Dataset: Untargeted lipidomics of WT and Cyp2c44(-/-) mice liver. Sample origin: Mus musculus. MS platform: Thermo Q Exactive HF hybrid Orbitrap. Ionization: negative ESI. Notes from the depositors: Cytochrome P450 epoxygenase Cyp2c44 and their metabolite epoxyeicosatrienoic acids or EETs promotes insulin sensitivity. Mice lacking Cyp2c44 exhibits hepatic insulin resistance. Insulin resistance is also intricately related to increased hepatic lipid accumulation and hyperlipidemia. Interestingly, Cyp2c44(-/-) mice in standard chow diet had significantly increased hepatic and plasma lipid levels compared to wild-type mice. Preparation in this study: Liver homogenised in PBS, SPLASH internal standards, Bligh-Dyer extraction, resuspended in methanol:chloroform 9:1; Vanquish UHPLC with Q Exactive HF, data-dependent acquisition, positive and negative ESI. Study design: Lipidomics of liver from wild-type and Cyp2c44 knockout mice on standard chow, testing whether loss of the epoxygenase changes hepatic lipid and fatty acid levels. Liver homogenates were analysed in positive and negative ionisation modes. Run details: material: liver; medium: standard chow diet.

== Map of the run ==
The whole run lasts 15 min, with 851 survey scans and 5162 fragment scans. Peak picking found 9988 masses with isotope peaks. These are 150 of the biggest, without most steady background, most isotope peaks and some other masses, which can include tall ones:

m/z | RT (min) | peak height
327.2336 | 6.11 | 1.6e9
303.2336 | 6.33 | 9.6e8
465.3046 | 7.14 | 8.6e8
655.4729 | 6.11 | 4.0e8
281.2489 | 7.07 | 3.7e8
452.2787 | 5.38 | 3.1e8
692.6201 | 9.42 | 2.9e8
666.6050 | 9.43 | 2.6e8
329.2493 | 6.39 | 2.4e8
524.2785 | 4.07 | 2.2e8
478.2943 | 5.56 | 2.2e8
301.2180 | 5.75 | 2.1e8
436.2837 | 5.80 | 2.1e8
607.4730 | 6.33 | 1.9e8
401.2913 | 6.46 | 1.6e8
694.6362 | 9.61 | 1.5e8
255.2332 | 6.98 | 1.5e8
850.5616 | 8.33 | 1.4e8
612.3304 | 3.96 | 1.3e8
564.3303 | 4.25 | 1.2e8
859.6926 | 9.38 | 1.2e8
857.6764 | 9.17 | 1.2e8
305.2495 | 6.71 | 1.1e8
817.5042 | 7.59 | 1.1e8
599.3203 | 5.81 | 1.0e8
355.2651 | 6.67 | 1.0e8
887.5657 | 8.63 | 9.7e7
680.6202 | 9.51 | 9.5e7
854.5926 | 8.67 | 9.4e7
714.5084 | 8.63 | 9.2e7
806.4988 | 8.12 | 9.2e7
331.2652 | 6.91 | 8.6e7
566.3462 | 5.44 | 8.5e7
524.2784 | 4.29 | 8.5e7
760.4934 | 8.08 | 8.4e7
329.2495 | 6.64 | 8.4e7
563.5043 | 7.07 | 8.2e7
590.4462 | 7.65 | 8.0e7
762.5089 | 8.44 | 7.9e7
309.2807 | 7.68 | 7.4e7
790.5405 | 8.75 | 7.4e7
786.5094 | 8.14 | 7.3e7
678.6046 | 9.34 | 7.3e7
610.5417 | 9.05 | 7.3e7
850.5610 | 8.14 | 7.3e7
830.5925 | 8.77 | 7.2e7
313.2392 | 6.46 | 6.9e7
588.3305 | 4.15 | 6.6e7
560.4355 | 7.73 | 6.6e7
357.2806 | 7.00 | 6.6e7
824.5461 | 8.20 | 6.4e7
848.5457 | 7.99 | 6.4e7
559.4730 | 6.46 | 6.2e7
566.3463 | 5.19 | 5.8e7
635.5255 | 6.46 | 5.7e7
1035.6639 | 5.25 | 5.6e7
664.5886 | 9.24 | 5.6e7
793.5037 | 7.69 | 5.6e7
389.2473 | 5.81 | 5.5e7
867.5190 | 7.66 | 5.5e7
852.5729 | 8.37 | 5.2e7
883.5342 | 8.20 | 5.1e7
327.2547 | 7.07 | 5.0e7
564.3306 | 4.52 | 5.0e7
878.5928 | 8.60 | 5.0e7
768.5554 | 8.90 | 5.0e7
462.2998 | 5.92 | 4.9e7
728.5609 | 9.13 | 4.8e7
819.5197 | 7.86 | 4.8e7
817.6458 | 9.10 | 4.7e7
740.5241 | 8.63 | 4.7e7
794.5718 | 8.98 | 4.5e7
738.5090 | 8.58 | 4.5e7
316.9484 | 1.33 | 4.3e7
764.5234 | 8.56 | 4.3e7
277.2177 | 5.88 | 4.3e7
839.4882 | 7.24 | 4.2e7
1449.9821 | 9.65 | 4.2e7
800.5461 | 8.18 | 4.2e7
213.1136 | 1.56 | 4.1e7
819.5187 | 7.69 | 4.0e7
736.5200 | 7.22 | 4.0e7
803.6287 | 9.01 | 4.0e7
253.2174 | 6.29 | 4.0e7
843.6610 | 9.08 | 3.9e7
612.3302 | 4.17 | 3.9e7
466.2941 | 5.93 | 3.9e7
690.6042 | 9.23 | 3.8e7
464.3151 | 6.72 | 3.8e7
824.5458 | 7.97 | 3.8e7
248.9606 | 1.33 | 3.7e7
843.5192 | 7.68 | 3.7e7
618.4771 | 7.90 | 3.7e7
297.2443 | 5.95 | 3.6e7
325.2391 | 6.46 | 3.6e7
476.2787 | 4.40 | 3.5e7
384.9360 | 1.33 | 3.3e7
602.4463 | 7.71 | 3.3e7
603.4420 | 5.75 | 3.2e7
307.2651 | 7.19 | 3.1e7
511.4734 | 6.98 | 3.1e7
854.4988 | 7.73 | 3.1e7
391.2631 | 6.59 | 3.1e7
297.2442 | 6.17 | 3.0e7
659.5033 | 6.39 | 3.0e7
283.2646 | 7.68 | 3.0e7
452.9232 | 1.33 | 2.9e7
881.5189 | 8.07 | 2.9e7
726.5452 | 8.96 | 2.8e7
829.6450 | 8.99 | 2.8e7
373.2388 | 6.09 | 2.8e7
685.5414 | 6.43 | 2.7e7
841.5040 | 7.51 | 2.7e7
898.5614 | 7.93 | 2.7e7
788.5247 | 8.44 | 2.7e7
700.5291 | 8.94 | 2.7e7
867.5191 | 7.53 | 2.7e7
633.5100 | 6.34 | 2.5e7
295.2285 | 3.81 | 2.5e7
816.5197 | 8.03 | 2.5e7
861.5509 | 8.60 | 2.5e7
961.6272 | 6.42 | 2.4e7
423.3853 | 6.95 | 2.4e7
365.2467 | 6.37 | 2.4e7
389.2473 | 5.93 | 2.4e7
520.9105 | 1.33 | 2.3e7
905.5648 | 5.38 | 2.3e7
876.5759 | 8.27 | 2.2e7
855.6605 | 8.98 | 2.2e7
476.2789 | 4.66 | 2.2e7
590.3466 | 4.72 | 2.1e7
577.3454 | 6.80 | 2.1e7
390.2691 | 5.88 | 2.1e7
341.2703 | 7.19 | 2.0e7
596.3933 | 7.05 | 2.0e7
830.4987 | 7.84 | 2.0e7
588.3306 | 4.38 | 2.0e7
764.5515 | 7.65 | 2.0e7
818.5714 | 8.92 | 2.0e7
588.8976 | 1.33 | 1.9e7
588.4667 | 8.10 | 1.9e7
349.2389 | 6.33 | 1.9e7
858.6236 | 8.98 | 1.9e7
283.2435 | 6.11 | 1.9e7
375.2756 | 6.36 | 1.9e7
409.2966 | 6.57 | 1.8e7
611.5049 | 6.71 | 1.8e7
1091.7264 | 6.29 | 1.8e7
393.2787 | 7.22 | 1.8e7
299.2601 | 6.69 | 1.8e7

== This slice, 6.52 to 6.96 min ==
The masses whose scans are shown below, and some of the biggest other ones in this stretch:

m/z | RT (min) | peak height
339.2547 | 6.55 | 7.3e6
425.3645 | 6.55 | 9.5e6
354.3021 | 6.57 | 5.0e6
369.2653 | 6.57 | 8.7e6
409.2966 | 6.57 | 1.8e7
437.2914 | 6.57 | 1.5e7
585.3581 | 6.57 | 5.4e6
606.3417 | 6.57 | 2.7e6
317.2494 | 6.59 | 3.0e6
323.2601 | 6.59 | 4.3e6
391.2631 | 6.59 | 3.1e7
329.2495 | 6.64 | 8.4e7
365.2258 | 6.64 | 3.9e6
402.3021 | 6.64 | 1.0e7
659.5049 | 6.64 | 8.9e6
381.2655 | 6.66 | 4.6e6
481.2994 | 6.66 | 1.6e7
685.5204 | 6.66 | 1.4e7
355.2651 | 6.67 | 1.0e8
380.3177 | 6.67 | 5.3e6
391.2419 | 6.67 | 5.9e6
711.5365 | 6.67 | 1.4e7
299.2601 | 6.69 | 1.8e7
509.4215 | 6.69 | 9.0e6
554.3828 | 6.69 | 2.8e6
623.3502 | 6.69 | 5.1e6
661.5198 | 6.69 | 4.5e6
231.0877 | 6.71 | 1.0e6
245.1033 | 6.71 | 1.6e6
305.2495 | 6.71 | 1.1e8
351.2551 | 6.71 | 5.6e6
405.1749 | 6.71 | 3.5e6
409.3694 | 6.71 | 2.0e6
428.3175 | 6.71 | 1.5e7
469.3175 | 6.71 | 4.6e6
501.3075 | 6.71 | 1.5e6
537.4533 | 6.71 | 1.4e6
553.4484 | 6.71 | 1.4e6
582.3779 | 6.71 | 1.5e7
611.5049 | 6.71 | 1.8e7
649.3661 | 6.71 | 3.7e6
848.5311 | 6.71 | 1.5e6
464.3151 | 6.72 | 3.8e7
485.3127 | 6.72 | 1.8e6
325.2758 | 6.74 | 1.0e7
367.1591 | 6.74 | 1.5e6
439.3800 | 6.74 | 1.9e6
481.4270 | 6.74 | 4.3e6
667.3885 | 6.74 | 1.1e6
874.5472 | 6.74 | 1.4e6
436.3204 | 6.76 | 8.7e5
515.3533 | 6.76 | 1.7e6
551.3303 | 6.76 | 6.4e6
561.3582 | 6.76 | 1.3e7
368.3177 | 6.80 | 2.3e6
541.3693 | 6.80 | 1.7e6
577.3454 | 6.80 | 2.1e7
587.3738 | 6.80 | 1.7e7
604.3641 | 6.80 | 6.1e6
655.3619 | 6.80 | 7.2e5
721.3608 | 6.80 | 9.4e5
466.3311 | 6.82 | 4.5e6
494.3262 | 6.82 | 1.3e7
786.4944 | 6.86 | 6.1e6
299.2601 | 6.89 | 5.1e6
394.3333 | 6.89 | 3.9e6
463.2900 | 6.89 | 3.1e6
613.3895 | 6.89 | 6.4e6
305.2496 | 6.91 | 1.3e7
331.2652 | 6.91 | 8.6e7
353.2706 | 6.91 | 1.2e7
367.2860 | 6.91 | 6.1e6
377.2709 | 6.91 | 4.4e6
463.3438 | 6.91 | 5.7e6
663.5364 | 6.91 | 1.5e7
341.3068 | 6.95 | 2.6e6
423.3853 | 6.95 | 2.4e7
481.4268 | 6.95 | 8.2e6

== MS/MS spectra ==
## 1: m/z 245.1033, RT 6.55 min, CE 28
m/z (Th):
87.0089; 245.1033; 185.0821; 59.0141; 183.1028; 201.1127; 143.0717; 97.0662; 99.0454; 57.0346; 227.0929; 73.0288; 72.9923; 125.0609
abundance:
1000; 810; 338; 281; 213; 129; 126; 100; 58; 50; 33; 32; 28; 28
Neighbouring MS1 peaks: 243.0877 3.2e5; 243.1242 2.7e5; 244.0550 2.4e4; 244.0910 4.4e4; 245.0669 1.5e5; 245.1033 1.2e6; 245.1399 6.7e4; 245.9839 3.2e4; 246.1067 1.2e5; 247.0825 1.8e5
The ion is C11H17O6-. Estimated probability 1.00.
Fragment ions: m/z 245.1033 C11H17O6- (precursor); m/z 201.1127 C10H17O4- loss of CO2; m/z 185.0821 C9H13O4- loss of C2H4O2; m/z 183.1028 C10H15O3- loss of CH2O3; m/z 143.0717 C7H11O3-; m/z 99.0454 C5H7O2-; m/z 97.0662 C6H9O-; m/z 87.0089 C3H3O3-; m/z 59.0141 C2H3O2-; m/z 57.0346 C3H5O-

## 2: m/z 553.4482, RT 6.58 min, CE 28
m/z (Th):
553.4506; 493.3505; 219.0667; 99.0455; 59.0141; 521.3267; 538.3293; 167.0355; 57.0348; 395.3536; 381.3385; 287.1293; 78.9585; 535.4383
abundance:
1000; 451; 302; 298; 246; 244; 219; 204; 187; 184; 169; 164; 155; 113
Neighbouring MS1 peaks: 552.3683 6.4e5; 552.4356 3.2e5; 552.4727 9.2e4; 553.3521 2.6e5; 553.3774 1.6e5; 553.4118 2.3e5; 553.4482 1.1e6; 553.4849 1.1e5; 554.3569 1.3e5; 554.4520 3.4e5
Tentative composition C33H61O6-. Estimated probability 0.58.
Fragment ions: m/z 553.4506 C33H61O6- (precursor); m/z 535.4383 C33H59O5- loss of H2O; m/z 395.3536 C25H47O3-; m/z 381.3385 C24H45O3-; m/z 167.0355 C8H7O4-; m/z 99.0455 C5H7O2-; m/z 59.0141 C2H3O2-; m/z 57.0348 C3H5O-

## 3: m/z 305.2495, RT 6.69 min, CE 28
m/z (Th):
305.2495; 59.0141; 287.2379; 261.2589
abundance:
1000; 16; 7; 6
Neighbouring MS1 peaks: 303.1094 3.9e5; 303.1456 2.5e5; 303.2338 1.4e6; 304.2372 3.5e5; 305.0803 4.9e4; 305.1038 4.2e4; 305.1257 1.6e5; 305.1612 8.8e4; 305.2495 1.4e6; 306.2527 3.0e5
Likely formula C20H34O2 ([M-H]-, ion C20H33O2-). Estimated probability 0.99. Likely class: Fatty Acyls.
Fragment ions: m/z 305.2495 C20H33O2- (precursor); m/z 287.2379 C20H31O- loss of H2O; m/z 261.2589 C19H33- loss of CO2; m/z 59.0141 C2H3O2-

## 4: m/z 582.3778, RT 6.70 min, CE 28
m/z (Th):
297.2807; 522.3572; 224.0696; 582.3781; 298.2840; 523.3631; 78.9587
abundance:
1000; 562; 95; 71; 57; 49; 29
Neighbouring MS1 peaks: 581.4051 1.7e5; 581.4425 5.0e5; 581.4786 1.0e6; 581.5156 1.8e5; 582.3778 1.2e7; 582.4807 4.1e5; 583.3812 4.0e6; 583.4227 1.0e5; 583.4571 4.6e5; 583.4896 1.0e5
LPC 19:0, C27H56NO7P, [M+HCOO]-; lysophosphatidylcholine by its class-specific fragments.
Fragment ions: m/z 582.3781 C28H57NO9P- (precursor); m/z 522.3572 C26H53NO7P- loss of C2H4O2; m/z 297.2807 C19H37O2-; m/z 224.0696 C7H15NO5P-

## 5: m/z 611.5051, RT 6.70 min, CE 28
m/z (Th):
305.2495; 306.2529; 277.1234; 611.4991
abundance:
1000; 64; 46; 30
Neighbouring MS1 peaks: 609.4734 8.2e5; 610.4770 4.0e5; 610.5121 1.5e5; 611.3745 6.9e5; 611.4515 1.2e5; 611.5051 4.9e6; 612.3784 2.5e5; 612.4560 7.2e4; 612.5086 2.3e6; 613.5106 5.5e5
Elutes with scan 3, and together they fit one molecule, C20H34O2, as [M-H]- there and [2M-H]- here. The ion is then C40H67O4-.
Fragment ions: m/z 611.4991 C40H67O4- (precursor); m/z 305.2495 C20H33O2-

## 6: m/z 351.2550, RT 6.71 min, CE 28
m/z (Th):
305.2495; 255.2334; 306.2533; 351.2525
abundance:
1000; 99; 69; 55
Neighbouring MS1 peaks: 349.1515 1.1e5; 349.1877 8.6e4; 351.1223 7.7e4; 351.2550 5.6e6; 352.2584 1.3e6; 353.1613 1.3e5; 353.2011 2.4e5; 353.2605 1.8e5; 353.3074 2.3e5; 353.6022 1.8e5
Tentative composition C21H35O4-. Estimated probability 0.76.
Fragment ions: m/z 351.2525 C21H35O4- (precursor); m/z 305.2495 C20H33O2- loss of CH2O2; m/z 255.2334 C16H31O2- loss of C5H4O2

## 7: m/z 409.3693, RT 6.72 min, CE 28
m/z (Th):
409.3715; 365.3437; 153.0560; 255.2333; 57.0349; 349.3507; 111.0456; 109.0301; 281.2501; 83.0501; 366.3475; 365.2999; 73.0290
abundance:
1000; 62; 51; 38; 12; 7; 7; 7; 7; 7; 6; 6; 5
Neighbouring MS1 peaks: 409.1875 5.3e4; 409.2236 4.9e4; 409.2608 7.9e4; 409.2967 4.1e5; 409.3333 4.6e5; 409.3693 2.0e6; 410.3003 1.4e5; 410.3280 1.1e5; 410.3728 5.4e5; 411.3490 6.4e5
The ion is C26H49O3-. Estimated probability 0.99.
Fragment ions: m/z 409.3715 C26H49O3- (precursor); m/z 365.3437 C24H45O2- loss of C2H4O; m/z 281.2501 C18H33O2-; m/z 255.2333 C16H31O2-; m/z 111.0456 C6H7O2-; m/z 109.0301 C6H5O2-; m/z 83.0501 C5H7O-; m/z 73.0290 C3H5O2-; m/z 57.0349 C3H5O-

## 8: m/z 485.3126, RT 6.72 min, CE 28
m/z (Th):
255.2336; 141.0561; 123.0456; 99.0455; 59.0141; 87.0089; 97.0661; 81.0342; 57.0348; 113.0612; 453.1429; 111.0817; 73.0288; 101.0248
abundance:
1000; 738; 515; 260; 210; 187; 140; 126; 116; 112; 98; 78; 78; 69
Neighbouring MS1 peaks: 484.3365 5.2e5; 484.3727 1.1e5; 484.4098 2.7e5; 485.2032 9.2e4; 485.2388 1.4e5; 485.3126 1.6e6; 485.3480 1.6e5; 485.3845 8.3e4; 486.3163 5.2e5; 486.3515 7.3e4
Tentative composition C26H45O8-. Estimated probability 0.51.
Fragment ions: m/z 255.2336 C16H31O2-; m/z 141.0561 C7H9O3-; m/z 123.0456 C7H7O2-; m/z 113.0612 C6H9O2-; m/z 111.0817 C7H11O-; m/z 101.0248 C4H5O3-; m/z 99.0455 C5H7O2-; m/z 97.0661 C6H9O-; m/z 87.0089 C3H3O3-; m/z 81.0342 C5H5O-; m/z 73.0288 C3H5O2-; m/z 59.0141 C2H3O2-; m/z 57.0348 C3H5O-

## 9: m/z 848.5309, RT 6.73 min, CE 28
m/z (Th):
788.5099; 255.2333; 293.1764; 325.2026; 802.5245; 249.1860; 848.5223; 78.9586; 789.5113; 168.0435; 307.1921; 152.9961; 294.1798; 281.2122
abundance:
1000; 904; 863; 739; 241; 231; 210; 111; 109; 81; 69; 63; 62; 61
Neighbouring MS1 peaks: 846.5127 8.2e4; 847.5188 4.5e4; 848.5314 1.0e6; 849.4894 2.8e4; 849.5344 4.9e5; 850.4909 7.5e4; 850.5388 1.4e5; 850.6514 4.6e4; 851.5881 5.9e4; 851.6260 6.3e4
Tentative composition C43H79NO13P-. Estimated probability 0.77.
Fragment ions: m/z 848.5223 C43H79NO13P- (precursor); m/z 802.5245 C42H77NO11P- loss of CH2O2; m/z 788.5099 C41H75NO11P- loss of C2H4O2; m/z 325.2026 C18H29O5-; m/z 307.1921 C18H27O4-; m/z 293.1764 C17H25O4-; m/z 281.2122 C17H29O3-; m/z 255.2333 C16H31O2-; m/z 249.1860 C16H25O2-; m/z 168.0435 C4H11NO4P-; m/z 152.9961 C3H6O5P-; m/z 78.9586 O3P-

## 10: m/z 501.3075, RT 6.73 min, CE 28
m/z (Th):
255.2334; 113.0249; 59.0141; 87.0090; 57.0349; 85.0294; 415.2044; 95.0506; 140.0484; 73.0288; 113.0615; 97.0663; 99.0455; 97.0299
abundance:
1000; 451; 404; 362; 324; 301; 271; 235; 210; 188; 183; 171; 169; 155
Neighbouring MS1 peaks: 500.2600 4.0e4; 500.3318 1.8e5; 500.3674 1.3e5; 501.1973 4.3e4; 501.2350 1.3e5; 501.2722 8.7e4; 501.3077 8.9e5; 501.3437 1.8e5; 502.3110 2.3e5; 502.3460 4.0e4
Tentative composition C26H45O9-. A better scan would help confirm this. Estimated probability 0.76.
Fragment ions: m/z 255.2334 C16H31O2-; m/z 140.0484 C7H8O3-•; m/z 113.0615 C6H9O2-; m/z 113.0249 C5H5O3-; m/z 99.0455 C5H7O2-; m/z 97.0663 C6H9O-; m/z 97.0299 C5H5O2-; m/z 95.0506 C6H7O-; m/z 87.0090 C3H3O3-; m/z 85.0294 C4H5O2-; m/z 73.0288 C3H5O2-; m/z 59.0141 C2H3O2-; m/z 57.0349 C3H5O-

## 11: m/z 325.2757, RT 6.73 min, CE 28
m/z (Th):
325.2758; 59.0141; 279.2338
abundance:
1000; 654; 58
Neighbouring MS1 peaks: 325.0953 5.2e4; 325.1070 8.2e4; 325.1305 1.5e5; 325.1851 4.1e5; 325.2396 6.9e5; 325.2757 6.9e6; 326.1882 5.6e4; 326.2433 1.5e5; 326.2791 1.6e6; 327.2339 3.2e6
Tentatively the lipid FA 20:1;O (C20H38O3, [M-H]-). Estimated probability 0.50.
Fragment ions: m/z 325.2758 C20H37O3- (precursor); m/z 279.2338 C18H31O2- loss of C2H6O; m/z 59.0141 C2H3O2-

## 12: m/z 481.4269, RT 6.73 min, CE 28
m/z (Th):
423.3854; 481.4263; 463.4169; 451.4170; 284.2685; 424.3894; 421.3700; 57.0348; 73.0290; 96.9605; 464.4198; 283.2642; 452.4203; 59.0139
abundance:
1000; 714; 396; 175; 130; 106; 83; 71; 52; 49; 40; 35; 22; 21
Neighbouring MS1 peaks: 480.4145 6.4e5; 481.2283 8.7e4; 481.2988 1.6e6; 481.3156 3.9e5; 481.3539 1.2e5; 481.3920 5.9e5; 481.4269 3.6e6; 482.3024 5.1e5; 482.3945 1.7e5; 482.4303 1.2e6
The ion is C30H57O4-. Estimated probability 0.95.
Fragment ions: m/z 481.4263 C30H57O4- (precursor); m/z 463.4169 C30H55O3- loss of H2O; m/z 451.4170 C29H55O3- loss of CH2O; m/z 423.3854 C27H51O3- loss of C3H6O; m/z 421.3700 C27H49O3- loss of C3H8O; m/z 73.0290 C3H5O2-; m/z 57.0348 C3H5O-

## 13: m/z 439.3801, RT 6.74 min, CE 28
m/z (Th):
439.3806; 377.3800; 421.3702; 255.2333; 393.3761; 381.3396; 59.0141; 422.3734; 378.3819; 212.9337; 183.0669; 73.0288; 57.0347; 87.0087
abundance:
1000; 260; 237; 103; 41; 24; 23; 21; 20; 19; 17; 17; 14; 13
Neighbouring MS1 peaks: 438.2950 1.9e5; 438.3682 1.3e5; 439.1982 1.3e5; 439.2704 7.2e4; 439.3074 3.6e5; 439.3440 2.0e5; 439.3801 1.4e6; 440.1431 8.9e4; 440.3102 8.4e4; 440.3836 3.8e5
The ion is C27H51O4-. Estimated probability 0.99.
Fragment ions: m/z 439.3806 C27H51O4- (precursor); m/z 421.3702 C27H49O3- loss of H2O; m/z 393.3761 C26H49O2- loss of CH2O2; m/z 381.3396 C24H45O3- loss of C3H6O; m/z 377.3800 C26H49O- loss of CH2O3; m/z 255.2333 C16H31O2-; m/z 87.0087 C3H3O3-; m/z 73.0288 C3H5O2-; m/z 59.0141 C2H3O2-; m/z 57.0347 C3H5O-

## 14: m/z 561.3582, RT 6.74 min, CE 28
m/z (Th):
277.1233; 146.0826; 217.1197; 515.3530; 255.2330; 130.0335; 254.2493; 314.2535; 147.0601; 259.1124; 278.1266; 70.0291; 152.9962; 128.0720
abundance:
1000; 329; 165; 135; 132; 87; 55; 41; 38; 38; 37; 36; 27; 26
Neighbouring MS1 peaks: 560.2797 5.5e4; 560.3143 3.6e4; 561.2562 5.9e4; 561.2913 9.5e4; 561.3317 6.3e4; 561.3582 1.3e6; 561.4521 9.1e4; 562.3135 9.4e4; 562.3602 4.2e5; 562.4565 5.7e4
The ion is C28H53N2O7S-. Estimated probability 0.91.
Fragment ions: m/z 515.3530 C27H51N2O5S- loss of CH2O2; m/z 314.2535 C18H36NOS-; m/z 255.2330 C16H31O2-; m/z 254.2493 C16H32NO-; m/z 217.1197 C9H17N2O4-; m/z 146.0826 C6H12NO3-; m/z 130.0335 C5H8NOS-

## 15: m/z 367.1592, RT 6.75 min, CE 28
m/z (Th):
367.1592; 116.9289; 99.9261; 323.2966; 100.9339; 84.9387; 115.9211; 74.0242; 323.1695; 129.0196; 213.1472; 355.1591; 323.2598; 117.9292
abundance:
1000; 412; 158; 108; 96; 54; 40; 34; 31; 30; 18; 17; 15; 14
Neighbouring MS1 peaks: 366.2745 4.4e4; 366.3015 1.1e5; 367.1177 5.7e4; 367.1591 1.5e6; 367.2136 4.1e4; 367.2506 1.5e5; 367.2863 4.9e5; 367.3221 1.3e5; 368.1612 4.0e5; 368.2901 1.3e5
By mass alone: 129.0196 C5H5O4-, 74.0242 C2H4NO2-. Formula: undetermined. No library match.

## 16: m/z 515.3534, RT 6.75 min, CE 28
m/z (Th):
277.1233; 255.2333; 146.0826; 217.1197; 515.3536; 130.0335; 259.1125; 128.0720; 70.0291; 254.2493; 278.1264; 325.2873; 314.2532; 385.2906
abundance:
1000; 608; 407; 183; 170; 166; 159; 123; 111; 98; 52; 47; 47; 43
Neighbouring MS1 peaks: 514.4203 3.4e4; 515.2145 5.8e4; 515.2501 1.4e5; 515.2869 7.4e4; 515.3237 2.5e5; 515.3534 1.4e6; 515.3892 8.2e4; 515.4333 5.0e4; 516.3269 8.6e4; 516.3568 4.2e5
Elutes with scan 14, and together they fit one molecule, C27H52N2O5S, as [M+HCOO]- there and [M-H]- here. So this ion is probably C27H51N2O5S-.
Fragment ions: m/z 515.3536 C27H51N2O5S- (precursor); m/z 385.2906 C21H41N2O2S-; m/z 325.2873 C19H37N2O2-; m/z 314.2532 C18H36NOS-; m/z 255.2333 C16H31O2-; m/z 254.2493 C16H32NO-; m/z 217.1197 C9H17N2O4-; m/z 146.0826 C6H12NO3-; m/z 130.0335 C5H8NOS-; m/z 128.0720 C6H10NO2-; m/z 70.0291 C3H4NO-
Candidates for C27H52N2O5S [M-H]-, with the chance of each: CCCCCCCCCCCCCCCC(=O)SCCNC(=O)CCNC(=O)C(O)C(C)(C)CO (in silico) (15%); CCCCCCCCCCCCCCCC(=O)OC(C(=O)NCCC(=O)NCCS)C(C)(C)CO (in silico) (6%); something else (79%)

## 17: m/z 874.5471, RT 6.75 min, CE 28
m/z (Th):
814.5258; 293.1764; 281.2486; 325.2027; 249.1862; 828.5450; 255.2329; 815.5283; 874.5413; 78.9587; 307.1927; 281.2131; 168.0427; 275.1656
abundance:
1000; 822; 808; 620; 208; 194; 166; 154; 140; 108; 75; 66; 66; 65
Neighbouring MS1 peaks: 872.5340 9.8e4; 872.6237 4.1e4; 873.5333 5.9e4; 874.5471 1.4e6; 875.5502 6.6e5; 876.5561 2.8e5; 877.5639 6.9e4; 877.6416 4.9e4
Likely formula C44H80NO11P ([M+HCOO]-, ion C45H81NO13P-). Estimated probability 0.81.
Fragment ions: m/z 874.5413 C45H81NO13P- (precursor); m/z 814.5258 C43H77NO11P- loss of C2H4O2; m/z 325.2027 C18H29O5-; m/z 307.1927 C18H27O4-; m/z 293.1764 C17H25O4-; m/z 281.2486 C18H33O2-; m/z 281.2131 C17H29O3-; m/z 275.1656 C17H23O3-; m/z 255.2329 C16H31O2-; m/z 249.1862 C16H25O2-; m/z 168.0427 C4H11NO4P-; m/z 78.9587 O3P-
Candidates for C44H80NO11P [M+HCOO]-, with the chance of each: CCCCCCC=CCCCCCCCCCC(=O)OCC(COP(=O)([O-])OCC[N+](C)(C)C)OC(=O)CC=CCC1C(O)CC(O)C1C=CC(O)CCCCC (16%); CCCCCCC=CCCCCCCCCCC(=O)OC(COC(=O)CC=CCC1C(O)CC(O)C1C=CC(O)CCCCC)COP(=O)([O-])OCC[N+](C)(C)C (4%); something else (80%)

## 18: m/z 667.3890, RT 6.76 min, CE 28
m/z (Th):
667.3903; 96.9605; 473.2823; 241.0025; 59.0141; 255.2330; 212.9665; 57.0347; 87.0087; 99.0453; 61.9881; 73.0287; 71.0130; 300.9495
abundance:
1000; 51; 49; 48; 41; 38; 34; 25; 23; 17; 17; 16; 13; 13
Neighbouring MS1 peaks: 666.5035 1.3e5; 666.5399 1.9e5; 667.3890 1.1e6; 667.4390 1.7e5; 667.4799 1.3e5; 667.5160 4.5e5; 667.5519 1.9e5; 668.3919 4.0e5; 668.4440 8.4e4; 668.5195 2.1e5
By mass alone: 99.0453 C5H7O2-, 87.0087 C3H3O3-, 59.0141 C2H3O2-, 57.0347 C3H5O-. Formula: undetermined. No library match.

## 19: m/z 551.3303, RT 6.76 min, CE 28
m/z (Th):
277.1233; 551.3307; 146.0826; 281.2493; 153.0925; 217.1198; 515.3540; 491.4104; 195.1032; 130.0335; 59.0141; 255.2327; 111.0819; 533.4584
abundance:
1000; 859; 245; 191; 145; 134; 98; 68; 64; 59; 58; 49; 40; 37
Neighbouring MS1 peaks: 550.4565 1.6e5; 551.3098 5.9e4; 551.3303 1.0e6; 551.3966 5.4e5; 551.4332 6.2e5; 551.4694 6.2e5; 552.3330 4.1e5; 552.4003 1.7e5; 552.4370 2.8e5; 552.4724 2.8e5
Comes out with scan 16, and together they fit one molecule, C27H52N2O5S, as [M-H]- there and [M+Cl]- here. So this ion is probably C27H52ClN2O5S-.
Fragment ions: m/z 551.3307 C27H52ClN2O5S- (precursor); m/z 515.3540 C27H51N2O5S- loss of HCl; m/z 281.2493 C18H33O2-; m/z 255.2327 C16H31O2-; m/z 217.1198 C9H17N2O4-; m/z 195.1032 C11H15O3-; m/z 153.0925 C9H13O2-; m/z 146.0826 C6H12NO3-; m/z 130.0335 C5H8NOS-; m/z 59.0141 C2H3O2-
Candidates for C27H52N2O5S [M+Cl]-, with the chance of each: CCCCCCCCCCCCCCCC(=O)SCCNC(=O)CCNC(=O)C(O)C(C)(C)CO (in silico) (21%); something else (79%)

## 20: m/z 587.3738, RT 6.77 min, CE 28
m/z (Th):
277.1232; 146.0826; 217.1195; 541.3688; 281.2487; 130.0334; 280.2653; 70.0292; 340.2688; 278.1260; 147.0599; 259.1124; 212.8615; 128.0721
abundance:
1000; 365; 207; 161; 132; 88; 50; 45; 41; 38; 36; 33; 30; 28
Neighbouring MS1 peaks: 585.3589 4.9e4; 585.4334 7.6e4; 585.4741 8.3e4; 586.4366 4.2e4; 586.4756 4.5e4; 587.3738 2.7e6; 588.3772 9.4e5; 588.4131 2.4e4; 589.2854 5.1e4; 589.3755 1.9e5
Tentative composition C30H55N2O7S-. Estimated probability 0.78.
Fragment ions: m/z 541.3688 C29H53N2O5S- loss of CH2O2; m/z 340.2688 C20H38NOS-; m/z 281.2487 C18H33O2-; m/z 280.2653 C18H34NO-; m/z 217.1195 C9H17N2O4-; m/z 146.0826 C6H12NO3-; m/z 130.0334 C5H8NOS-; m/z 70.0292 C3H4NO-

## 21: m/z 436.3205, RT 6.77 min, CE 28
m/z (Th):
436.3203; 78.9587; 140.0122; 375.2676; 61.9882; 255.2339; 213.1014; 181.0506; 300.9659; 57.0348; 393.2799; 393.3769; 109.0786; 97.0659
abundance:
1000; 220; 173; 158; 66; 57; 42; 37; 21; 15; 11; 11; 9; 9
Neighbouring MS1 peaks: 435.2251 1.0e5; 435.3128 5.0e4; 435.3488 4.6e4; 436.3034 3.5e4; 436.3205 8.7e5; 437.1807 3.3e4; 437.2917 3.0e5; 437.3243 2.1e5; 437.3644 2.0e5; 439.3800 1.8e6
Ranked ion formulas (unconfirmed): C22H47NO5P-, score 0.53. If C22H47NO5P-: fragments: 375.2676 C20H40O4P-, 255.2339 C16H31O2-, 140.0122 C2H7NO4P-, 78.9587 O3P-, 57.0348 C3H5O-. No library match.

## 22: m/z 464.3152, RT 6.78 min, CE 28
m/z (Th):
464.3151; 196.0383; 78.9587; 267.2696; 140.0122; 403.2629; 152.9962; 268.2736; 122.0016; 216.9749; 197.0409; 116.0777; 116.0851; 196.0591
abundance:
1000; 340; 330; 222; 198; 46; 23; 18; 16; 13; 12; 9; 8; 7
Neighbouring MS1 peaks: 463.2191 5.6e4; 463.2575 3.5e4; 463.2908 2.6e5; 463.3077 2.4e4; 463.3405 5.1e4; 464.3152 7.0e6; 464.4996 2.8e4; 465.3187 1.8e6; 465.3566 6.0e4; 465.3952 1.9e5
The ion is C23H47NO6P-. Estimated probability 1.00. Likely class: Glycerophospholipids.
Fragment ions: m/z 464.3151 C23H47NO6P- (precursor); m/z 403.2629 C21H40O5P- loss of C2H7NO; m/z 267.2696 C18H35O-; m/z 196.0383 C5H11NO5P-; m/z 152.9962 C3H6O5P-; m/z 140.0122 C2H7NO4P-; m/z 122.0016 C2H5NO3P-; m/z 78.9587 O3P-

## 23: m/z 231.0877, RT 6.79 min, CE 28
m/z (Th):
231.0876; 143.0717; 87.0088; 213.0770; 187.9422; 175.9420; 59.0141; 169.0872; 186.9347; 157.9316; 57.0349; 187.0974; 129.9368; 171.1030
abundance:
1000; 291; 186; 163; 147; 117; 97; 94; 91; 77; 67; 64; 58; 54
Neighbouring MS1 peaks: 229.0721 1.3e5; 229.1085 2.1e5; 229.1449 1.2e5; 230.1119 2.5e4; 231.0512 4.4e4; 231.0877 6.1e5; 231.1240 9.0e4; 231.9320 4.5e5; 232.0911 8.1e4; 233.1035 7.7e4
The ion is C10H15O6-. Estimated probability 0.99.
Fragment ions: m/z 231.0876 C10H15O6- (precursor); m/z 213.0770 C10H13O5- loss of H2O; m/z 187.0974 C9H15O4- loss of CO2; m/z 169.0872 C9H13O3- loss of CH2O3; m/z 143.0717 C7H11O3- loss of C3H4O3; m/z 87.0088 C3H3O3-; m/z 59.0141 C2H3O2-; m/z 57.0349 C3H5O-

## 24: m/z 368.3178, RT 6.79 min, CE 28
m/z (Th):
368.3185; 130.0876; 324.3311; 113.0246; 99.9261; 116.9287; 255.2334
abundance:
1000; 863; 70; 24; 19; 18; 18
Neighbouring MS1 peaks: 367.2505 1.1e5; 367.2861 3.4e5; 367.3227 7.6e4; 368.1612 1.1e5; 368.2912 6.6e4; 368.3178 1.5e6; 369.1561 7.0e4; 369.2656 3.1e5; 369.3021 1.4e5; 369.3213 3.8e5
Likely formula C22H43NO3 ([M-H]-, ion C22H42NO3-). Estimated probability 0.99. Likely class: Carboxylic acids and derivatives.
Fragment ions: m/z 368.3185 C22H42NO3- (precursor); m/z 130.0876 C6H12NO2-

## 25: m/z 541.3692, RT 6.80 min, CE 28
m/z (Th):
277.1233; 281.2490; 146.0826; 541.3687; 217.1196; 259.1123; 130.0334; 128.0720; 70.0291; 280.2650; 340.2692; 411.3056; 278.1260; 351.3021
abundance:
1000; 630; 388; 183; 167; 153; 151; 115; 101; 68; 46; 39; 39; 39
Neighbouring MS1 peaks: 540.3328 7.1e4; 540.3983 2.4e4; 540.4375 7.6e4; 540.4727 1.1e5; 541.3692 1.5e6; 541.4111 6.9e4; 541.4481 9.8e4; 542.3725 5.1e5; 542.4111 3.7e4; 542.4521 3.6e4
Comes out with scan 20, and together they fit one molecule, C29H54N2O5S, as [M+HCOO]- there and [M-H]- here. So this ion is probably C29H53N2O5S-.
Fragment ions: m/z 541.3687 C29H53N2O5S- (precursor); m/z 340.2692 C20H38NOS-; m/z 281.2490 C18H33O2-; m/z 280.2650 C18H34NO-; m/z 217.1196 C9H17N2O4-; m/z 146.0826 C6H12NO3-; m/z 130.0334 C5H8NOS-; m/z 128.0720 C6H10NO2-; m/z 70.0291 C3H4NO-

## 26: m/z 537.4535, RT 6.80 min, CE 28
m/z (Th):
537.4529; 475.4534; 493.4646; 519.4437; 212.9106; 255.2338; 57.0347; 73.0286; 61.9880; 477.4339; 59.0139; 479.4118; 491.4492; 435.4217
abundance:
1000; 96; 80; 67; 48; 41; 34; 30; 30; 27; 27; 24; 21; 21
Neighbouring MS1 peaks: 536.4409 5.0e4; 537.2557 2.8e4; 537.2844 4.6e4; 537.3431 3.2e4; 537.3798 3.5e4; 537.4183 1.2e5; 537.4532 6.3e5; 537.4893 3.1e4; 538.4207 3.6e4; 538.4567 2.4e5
The ion is C33H61O5-. Estimated probability 0.99.
Fragment ions: m/z 537.4529 C33H61O5- (precursor); m/z 519.4437 C33H59O4- loss of H2O; m/z 493.4646 C32H61O3- loss of CO2; m/z 491.4492 C32H59O3- loss of CH2O2; m/z 479.4118 C30H55O4- loss of C3H6O; m/z 477.4339 C31H57O3- loss of C2H4O2; m/z 475.4534 C32H59O2- loss of CH2O3; m/z 435.4217 C29H55O2-; m/z 255.2338 C16H31O2-; m/z 73.0286 C3H5O2-; m/z 59.0139 C2H3O2-; m/z 57.0347 C3H5O-

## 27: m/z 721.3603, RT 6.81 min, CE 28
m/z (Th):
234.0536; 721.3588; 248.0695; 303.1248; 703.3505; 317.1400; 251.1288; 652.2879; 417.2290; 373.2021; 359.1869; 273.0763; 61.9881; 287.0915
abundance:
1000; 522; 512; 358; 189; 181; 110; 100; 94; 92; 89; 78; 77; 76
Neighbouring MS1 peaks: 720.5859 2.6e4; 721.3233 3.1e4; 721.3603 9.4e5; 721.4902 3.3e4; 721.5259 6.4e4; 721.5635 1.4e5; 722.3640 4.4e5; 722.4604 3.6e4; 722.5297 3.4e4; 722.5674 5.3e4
Formula C40H49F3N4O5 ([M-H]-), rings plus double bonds: 17. No structure assigned.
Fragment ions: m/z 721.3588 C40H48F3N4O5- (precursor); m/z 703.3505 C40H46F3N4O4- loss of H2O; m/z 373.2021 C22H29O5-; m/z 273.0763 C15H13O5-; m/z 251.1288 C14H19O4-

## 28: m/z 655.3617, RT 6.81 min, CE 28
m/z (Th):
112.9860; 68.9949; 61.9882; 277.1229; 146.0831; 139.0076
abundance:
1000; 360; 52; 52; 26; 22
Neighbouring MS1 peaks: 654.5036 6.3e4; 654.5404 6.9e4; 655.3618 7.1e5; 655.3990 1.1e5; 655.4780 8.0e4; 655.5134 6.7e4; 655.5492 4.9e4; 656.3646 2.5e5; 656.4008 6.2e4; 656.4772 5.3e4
Appears at about the same time as scan 25, and the two masses fit one molecule, C29H54N2O5S, as [M-H]- there and [M+CF3COO]- here. From this scan alone: Tentative composition C31H56N2NaO9S-. Another ion of the same compound would help confirm this. Estimated probability 0.64.
Fragment ions: m/z 112.9860 C2H2NaO4-; m/z 68.9949 CH2NaO2-

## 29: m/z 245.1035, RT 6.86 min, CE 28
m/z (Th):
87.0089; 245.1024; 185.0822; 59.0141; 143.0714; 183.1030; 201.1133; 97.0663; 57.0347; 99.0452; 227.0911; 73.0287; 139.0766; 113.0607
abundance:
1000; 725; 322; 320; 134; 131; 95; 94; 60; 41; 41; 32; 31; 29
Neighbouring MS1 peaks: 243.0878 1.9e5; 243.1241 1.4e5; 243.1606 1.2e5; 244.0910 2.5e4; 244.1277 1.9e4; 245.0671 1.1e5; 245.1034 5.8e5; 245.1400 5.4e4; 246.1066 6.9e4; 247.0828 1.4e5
The ion is C11H17O6-. Estimated probability 1.00.
Fragment ions: m/z 245.1024 C11H17O6- (precursor); m/z 201.1133 C10H17O4- loss of CO2; m/z 185.0822 C9H13O4- loss of C2H4O2; m/z 183.1030 C10H15O3- loss of CH2O3; m/z 143.0714 C7H11O3-; m/z 99.0452 C5H7O2-; m/z 97.0663 C6H9O-; m/z 87.0089 C3H3O3-; m/z 59.0141 C2H3O2-; m/z 57.0347 C3H5O-

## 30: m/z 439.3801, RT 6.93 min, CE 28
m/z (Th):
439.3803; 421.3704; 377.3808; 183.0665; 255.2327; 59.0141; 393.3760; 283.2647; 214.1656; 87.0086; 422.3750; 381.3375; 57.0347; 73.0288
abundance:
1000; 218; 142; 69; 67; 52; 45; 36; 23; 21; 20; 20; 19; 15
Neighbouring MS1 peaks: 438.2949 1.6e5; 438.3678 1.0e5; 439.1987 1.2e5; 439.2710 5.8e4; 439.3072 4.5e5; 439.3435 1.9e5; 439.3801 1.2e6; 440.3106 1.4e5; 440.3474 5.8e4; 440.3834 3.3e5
The ion is C27H51O4-. Estimated probability 0.99.
Fragment ions: m/z 439.3803 C27H51O4- (precursor); m/z 421.3704 C27H49O3- loss of H2O; m/z 393.3760 C26H49O2- loss of CH2O2; m/z 381.3375 C24H45O3- loss of C3H6O; m/z 377.3808 C26H49O- loss of CH2O3; m/z 283.2647 C18H35O2-; m/z 255.2327 C16H31O2-; m/z 87.0086 C3H3O3-; m/z 73.0288 C3H5O2-; m/z 59.0141 C2H3O2-; m/z 57.0347 C3H5O-

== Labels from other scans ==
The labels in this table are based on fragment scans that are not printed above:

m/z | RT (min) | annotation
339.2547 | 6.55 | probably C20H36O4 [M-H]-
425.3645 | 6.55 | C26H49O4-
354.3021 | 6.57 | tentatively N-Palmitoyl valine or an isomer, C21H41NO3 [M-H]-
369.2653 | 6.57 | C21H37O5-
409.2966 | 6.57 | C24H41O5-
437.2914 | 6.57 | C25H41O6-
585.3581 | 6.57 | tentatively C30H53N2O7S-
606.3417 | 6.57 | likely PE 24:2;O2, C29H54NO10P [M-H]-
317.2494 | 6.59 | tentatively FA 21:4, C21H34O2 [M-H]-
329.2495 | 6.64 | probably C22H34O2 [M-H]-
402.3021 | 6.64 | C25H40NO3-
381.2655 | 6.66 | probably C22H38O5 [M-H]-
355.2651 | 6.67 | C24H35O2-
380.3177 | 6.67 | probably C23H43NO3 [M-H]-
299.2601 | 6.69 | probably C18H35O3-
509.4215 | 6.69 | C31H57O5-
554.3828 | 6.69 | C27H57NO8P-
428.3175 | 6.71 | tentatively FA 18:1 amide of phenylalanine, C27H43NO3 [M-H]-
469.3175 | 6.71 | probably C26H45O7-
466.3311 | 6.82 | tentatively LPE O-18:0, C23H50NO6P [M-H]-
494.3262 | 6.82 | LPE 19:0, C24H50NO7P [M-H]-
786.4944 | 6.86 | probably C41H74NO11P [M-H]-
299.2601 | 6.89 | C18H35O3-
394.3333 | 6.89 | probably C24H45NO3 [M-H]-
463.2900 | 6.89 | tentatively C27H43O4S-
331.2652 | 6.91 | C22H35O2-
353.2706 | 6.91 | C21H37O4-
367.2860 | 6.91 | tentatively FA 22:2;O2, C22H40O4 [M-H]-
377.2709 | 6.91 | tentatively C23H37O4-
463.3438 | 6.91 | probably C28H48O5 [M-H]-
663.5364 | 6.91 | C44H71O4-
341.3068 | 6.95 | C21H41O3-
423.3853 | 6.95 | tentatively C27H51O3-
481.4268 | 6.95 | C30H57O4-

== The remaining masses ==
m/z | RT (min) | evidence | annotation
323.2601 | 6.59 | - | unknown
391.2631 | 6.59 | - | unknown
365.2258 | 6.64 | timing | probably [M+Cl]- of the molecule that gives 329.2495 (C22H34O2)
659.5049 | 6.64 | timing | probably [2M-H]- of the molecule that gives 329.2495 (C22H34O2)
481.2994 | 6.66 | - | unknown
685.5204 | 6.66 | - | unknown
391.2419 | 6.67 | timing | probably [M+Cl]- of the molecule that gives 355.2651 (C24H36O2)
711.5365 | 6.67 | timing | probably [2M-H]- of the molecule that gives 355.2651 (C24H36O2)
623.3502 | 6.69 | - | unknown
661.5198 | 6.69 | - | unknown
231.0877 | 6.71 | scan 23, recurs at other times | C10H15O6- (perhaps background, or a peak's tail)
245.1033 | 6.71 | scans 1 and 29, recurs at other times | C11H17O6- (perhaps background, or a peak's tail)
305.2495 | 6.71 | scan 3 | probably C20H34O2 [M-H]-
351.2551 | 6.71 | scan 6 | tentatively C21H35O4-
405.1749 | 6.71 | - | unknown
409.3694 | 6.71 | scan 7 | C26H49O3-
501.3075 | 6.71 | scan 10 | tentatively C26H45O9-
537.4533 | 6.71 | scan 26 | C33H61O5-
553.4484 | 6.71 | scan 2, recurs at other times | tentatively C33H61O6- (perhaps background, or a peak's tail)
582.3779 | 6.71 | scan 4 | LPC 19:0, C27H56NO7P [M+HCOO]-
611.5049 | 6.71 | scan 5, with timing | probably [2M-H]- of the molecule that gives 305.2495 (C20H34O2)
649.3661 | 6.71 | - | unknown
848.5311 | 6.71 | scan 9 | tentatively C43H79NO13P-
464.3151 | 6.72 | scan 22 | C23H47NO6P-
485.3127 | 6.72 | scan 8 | tentatively C26H45O8-
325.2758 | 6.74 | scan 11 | tentatively FA 20:1;O, C20H38O3 [M-H]-
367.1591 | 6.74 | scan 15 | unknown
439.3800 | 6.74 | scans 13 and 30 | C27H51O4-
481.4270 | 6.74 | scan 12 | C30H57O4-
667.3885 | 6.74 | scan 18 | unknown
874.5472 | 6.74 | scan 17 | probably C44H80NO11P [M+HCOO]-
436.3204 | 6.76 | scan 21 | unknown
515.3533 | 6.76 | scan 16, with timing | probably [M-H]- of the molecule that gives 551.3303 (C27H52N2O5S)
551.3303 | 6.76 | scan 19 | probably C27H52N2O5S [M+Cl]- (the spectrum may be mixed)
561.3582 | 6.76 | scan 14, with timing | probably [M+HCOO]- of the molecule that gives 551.3303 (C27H52N2O5S)
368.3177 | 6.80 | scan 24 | probably C22H43NO3 [M-H]-
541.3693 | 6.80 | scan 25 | probably C29H54N2O5S [M-H]-
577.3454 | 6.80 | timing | probably [M+Cl]- of the molecule that gives 541.3693 (C29H54N2O5S)
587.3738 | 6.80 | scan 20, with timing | probably [M+HCOO]- of the molecule that gives 541.3693 (C29H54N2O5S)
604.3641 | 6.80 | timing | probably [M+NO3]- of the molecule that gives 541.3693 (C29H54N2O5S)
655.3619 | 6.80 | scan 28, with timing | tentatively C31H56N2NaO9S-, though it may just be [M+CF3COO]- of the molecule that gives 541.3693 (C29H54N2O5S)
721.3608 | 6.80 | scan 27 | probably C40H49F3N4O5 [M-H]-
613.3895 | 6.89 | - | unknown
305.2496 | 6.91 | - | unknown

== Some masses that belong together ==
- At 6.64 min, 3 masses probably come from one molecule, C22H34O2: 329.2495 [M-H]-, 365.2258 [M+Cl]- and 659.5049 [2M-H]-.
- At 6.67 min, 3 masses probably come from one molecule, C24H36O2: 355.2651 [M-H]-, 391.2419 [M+Cl]- and 711.5365 [2M-H]-.
- At 6.71 min, 2 masses probably come from one molecule, C20H34O2: 305.2495 [M-H]- and 611.5049 [2M-H]-.
- At 6.76 min, 3 masses probably come from one molecule, C27H52N2O5S: 551.3303 [M+Cl]-, 515.3533 [M-H]- and 561.3582 [M+HCOO]-.
- At 6.80 min, 4 masses probably come from one molecule, C29H54N2O5S: 541.3693 [M-H]-, 587.3738 [M+HCOO]-, 577.3454 [M+Cl]- and 604.3641 [M+NO3]-.